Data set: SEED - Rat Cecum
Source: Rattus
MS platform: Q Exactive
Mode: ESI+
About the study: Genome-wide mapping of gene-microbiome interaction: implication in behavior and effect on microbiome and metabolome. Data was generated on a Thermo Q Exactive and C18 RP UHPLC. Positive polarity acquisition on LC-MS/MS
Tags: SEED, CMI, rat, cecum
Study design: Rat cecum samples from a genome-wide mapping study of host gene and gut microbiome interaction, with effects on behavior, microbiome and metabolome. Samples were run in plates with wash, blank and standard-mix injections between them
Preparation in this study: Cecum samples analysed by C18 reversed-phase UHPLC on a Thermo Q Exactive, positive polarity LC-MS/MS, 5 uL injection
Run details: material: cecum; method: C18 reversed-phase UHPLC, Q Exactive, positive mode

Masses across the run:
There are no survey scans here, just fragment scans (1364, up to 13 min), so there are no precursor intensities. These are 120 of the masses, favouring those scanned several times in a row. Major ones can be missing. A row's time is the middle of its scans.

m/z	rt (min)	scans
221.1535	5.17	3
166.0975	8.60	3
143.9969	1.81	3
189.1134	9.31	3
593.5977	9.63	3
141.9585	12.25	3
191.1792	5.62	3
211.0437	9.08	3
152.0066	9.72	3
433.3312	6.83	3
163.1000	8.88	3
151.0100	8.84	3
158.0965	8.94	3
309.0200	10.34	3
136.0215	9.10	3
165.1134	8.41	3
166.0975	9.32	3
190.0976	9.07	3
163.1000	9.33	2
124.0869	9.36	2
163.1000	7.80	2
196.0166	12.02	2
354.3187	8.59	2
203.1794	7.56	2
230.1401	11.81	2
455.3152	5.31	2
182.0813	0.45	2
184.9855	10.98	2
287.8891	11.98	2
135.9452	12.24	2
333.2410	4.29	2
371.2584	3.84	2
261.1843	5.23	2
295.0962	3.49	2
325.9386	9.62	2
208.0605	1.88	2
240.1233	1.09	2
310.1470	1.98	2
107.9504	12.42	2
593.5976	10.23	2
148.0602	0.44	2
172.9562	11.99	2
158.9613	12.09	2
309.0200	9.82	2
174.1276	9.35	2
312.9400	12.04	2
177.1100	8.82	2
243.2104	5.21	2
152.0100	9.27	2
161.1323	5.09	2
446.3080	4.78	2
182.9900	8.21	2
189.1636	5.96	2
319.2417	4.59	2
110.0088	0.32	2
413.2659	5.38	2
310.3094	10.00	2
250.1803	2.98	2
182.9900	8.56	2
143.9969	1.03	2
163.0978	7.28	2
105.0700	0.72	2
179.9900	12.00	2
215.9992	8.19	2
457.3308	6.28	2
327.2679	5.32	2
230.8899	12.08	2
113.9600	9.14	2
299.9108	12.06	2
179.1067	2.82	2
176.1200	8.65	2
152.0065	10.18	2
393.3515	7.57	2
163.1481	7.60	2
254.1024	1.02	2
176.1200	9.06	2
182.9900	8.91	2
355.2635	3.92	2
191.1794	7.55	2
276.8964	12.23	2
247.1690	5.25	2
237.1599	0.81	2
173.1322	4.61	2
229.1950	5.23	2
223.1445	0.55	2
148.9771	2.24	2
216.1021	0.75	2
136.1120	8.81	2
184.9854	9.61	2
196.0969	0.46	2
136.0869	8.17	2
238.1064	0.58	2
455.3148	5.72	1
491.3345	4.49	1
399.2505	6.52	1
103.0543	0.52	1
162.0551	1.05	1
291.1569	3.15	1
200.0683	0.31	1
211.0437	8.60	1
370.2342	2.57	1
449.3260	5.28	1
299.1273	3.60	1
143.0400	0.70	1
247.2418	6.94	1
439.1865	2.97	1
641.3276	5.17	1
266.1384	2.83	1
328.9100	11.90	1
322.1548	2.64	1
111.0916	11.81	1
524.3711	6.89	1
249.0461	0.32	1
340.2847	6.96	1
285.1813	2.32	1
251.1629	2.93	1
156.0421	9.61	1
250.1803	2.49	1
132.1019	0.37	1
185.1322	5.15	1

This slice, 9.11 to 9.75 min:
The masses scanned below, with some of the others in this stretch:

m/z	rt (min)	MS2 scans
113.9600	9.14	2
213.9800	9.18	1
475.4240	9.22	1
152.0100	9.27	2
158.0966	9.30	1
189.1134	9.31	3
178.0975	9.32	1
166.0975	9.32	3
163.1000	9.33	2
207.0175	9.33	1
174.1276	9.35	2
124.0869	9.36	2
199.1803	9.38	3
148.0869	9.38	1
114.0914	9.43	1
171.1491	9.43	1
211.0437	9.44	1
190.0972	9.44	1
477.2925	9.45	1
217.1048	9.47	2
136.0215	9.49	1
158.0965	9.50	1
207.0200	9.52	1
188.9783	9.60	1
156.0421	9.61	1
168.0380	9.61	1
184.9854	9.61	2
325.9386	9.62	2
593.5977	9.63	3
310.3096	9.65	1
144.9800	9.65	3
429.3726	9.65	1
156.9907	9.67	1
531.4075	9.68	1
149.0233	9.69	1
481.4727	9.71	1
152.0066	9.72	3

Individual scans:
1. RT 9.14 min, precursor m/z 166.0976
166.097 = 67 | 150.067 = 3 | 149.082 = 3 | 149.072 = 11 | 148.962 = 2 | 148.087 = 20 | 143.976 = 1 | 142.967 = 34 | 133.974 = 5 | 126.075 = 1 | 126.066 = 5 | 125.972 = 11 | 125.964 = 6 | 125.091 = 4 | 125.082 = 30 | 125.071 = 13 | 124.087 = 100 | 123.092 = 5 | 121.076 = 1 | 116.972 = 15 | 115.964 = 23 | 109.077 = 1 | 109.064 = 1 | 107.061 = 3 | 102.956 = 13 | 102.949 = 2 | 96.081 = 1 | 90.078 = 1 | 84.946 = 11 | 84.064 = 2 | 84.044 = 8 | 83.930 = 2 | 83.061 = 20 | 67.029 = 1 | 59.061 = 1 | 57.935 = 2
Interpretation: C8H12N3O+; most likely C8H11N3O as [M+H]+. No structure assigned.
Annotated peaks:
83.061: C4H7N2+ loss of C4H5NO
84.044: C4H6NO+ loss of C4H6N2
123.092: C7H11N2+ loss of HNCO
124.087: C6H10N3+ loss of C2H2O
125.071: C6H9N2O+ loss of C2H3N
126.066: C5H8N3O+ loss of C3H4
148.087: C8H10N3+ loss of H2O
149.072: C8H9N2O+ loss of NH3
166.097: C8H12N3O+ precursor

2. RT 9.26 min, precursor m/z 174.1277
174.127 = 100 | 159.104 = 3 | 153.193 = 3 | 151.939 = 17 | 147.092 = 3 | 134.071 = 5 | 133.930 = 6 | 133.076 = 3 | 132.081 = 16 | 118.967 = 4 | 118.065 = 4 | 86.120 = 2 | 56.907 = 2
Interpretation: Composition C12H16N+; not identified further.

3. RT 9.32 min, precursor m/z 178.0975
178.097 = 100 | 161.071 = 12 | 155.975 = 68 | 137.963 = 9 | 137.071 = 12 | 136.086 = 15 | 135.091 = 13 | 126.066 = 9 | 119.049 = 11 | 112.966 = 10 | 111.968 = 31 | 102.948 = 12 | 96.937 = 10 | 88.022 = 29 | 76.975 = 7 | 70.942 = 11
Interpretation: Best ion formula, uncertain: C9H12N3O+. This spectrum alone may not be enough to confirm it.

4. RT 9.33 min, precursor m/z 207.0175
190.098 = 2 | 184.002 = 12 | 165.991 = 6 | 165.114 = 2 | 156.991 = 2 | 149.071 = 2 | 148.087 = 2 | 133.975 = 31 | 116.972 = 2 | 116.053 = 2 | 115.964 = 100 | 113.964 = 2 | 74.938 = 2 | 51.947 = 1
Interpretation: Reads as inorganic or metal-containing ion. This scan alone may not settle the call.

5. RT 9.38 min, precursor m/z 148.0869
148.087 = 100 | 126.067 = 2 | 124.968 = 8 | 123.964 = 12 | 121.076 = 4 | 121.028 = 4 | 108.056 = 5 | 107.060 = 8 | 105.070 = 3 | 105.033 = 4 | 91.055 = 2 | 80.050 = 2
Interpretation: Composition C8H10N3+; not identified further.

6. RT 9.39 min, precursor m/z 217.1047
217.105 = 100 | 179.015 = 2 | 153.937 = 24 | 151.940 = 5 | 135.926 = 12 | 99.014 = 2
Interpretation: Reads as inorganic or metal-containing ion. This scan alone may not settle the call.

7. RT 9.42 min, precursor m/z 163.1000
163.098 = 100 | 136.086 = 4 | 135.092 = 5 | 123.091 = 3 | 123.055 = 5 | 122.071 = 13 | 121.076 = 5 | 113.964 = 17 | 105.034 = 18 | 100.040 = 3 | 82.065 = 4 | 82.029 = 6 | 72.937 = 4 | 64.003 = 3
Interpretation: Fragments with one fitting formula: 135.092 C8H11N2+, 82.065 C5H8N+.

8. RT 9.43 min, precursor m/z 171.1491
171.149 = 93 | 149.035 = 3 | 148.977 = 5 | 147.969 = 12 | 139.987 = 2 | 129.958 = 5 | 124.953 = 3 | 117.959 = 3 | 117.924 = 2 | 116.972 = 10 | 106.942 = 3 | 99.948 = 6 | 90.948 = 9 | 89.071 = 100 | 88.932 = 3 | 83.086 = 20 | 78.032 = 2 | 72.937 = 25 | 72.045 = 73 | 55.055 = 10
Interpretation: [M+H]+ of C9H18N2O; best candidate, uncertain: 3-Cyclohexyl-1,1-dimethylurea, CN(C)C(=O)NC1CCCCC1.
Annotated peaks:
55.055: C4H7+
72.045: C3H6NO+ loss of C6H13N
83.086: C6H11+ loss of C3H8N2O
89.071: C3H9N2O+ loss of C6H10
171.149: C9H19N2O+ precursor
Possible structures for C9H18N2O [M+H]+ (probability):
3-Cyclohexyl-1,1-dimethylurea, CN(C)C(=O)NC1CCCCC1: 0.58
something else: 0.42

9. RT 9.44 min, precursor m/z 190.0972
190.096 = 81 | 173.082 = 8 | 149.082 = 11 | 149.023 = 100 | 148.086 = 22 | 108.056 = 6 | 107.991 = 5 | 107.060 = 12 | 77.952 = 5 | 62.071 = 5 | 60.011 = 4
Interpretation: C10H12N3O+; most likely C10H11N3O as [M+H]+. No structure assigned.

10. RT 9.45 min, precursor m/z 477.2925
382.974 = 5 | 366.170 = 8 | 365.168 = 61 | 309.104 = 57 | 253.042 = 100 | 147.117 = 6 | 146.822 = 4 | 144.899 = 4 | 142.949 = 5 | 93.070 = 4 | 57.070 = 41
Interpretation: Best ion formula, uncertain: C28H43FO3P+.
Annotated peaks:
57.070: C4H9+
147.117: C11H15+
253.042: C12H11FO3P+
309.104: C16H19FO3P+
365.168: C20H27FO3P+
Possible structures for C28H42FO3P [M+H]+ (probability):
CC(C)(C)c1ccc(OP(=O)(F)Oc2ccc(C(C)(C)C)cc2C(C)(C)C)c(C(C)(C)C)c1: 0.49
something else: 0.51

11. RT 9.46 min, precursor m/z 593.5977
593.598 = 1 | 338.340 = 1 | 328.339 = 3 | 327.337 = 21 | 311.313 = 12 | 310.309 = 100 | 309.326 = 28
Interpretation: [M+H]+ of C38H76N2O2; probably CCCCCCCCCCCCCCCCCC(=O)NCCNC(=O)CCCCCCCCCCCCCCCCC or a near isomer. Class: Fatty Acyls.
Annotated peaks:
309.326: C20H41N2+
310.309: C20H40NO+
327.337: C20H43N2O+
593.598: C38H77N2O2+ precursor

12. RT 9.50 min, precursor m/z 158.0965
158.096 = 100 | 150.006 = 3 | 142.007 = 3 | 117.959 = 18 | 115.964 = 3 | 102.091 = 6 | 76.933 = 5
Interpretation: Reads as inorganic or metal-containing ion. This scan alone may not settle the call.

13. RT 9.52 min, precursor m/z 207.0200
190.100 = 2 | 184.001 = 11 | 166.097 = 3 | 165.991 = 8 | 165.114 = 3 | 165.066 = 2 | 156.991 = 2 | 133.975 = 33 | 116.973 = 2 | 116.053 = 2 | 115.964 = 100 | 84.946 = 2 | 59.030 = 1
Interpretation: Reads as inorganic or metal-containing ion. This scan alone may not settle the call.

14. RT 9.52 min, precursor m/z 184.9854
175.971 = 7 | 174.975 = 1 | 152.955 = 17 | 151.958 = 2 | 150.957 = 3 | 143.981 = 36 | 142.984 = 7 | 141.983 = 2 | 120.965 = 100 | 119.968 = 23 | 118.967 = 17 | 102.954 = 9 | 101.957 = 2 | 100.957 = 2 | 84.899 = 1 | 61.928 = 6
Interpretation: Reads as inorganic or metal-containing ion.

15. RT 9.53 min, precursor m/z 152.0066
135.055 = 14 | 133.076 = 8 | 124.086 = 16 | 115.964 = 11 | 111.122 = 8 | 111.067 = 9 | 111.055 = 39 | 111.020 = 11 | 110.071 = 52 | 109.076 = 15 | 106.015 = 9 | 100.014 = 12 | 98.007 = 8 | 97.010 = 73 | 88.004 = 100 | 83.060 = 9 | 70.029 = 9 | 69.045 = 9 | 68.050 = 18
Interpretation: Not annotated.

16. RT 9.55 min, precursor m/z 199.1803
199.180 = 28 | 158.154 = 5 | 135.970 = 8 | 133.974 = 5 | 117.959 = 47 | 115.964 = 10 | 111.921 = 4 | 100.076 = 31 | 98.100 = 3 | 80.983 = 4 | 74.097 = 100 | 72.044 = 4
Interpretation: C11H23N2O+; most likely C11H22N2O as [M+H]+. No structure assigned. Class: Organic carbonic acids and derivatives.
Annotated peaks:
74.097: C4H12N+
100.076: C5H10NO+ loss of C6H13N
158.154: C9H20NO+ loss of C2H3N
199.180: C11H23N2O+ precursor
Possible structures for C11H22N2O [M+H]+ (probability):
3-cyclohexyl-1,1-diethylurea, CCN(CC)C(=O)NC1CCCCC1: 0.49
something else: 0.51

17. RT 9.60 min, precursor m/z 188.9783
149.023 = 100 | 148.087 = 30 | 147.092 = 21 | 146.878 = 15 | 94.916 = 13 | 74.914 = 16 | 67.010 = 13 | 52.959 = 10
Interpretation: Unassigned.

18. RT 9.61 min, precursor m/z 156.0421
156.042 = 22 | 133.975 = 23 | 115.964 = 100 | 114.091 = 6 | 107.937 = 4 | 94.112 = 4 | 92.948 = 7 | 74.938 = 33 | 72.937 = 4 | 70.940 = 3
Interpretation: Reads as inorganic or metal-containing ion.

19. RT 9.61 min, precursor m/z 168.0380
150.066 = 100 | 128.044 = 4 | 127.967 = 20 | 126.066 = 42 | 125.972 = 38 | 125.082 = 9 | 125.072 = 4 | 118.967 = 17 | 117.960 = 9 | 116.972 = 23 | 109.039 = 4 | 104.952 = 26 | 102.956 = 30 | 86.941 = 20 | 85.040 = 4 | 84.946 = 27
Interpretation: Reads as inorganic or metal-containing ion. This scan alone may not settle the call.

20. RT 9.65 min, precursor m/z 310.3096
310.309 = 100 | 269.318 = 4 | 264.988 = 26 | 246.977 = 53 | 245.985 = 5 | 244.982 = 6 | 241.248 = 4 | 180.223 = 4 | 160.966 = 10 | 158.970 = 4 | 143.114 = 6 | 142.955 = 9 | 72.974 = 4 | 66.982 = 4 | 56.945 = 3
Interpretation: Composition C20H40NO+; not identified further. May be an in-source fragment.

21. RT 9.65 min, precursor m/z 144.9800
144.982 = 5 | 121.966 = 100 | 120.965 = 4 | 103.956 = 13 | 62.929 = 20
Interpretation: Reads as inorganic or metal-containing ion. This scan alone may not settle the call.

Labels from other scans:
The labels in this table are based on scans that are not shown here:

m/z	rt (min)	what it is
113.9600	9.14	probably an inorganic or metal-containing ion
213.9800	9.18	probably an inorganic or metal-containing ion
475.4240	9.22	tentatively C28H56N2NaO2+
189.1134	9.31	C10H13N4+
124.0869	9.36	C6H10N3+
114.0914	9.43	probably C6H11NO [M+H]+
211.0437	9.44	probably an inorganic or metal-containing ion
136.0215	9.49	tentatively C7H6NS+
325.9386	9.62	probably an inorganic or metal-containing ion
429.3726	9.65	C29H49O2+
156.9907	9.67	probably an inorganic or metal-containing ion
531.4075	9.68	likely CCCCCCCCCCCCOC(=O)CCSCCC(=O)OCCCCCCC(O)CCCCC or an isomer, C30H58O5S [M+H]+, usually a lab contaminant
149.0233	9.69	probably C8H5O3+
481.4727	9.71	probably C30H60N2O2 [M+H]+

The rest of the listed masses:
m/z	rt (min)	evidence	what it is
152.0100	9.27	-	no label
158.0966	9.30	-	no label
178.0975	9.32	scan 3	tentatively C9H12N3O+
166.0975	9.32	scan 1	probably C8H11N3O [M+H]+
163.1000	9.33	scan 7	no label
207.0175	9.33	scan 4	probably an inorganic or metal-containing ion
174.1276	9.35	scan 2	probably C12H16N+
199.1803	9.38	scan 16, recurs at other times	probably C11H22N2O [M+H]+ (perhaps background, or a peak's tail)
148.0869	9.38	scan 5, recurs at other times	probably C8H10N3+ (perhaps background, or a peak's tail)
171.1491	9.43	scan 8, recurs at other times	tentatively 3-Cyclohexyl-1,1-dimethylurea, C9H18N2O [M+H]+ (perhaps background, or a peak's tail)
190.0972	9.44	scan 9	probably C10H11N3O [M+H]+
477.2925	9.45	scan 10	tentatively C28H43FO3P+
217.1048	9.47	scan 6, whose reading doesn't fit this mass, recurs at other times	no label (perhaps background, or a peak's tail)
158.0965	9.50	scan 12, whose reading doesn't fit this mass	no label
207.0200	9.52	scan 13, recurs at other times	probably an inorganic or metal-containing ion (perhaps background, or a peak's tail)
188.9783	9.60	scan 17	no label
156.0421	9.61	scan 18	probably an inorganic or metal-containing ion
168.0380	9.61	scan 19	probably an inorganic or metal-containing ion
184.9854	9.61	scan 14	probably an inorganic or metal-containing ion
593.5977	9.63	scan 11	likely CCCCCCCCCCCCCCCCCC(=O)NCCNC(=O)CCCCCCCCCCCCCCCCC or an isomer, C38H76N2O2 [M+H]+, usually a lab contaminant
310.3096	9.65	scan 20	probably C20H40NO+
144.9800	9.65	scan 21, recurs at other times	probably an inorganic or metal-containing ion (perhaps background, or a peak's tail)
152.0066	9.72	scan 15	no label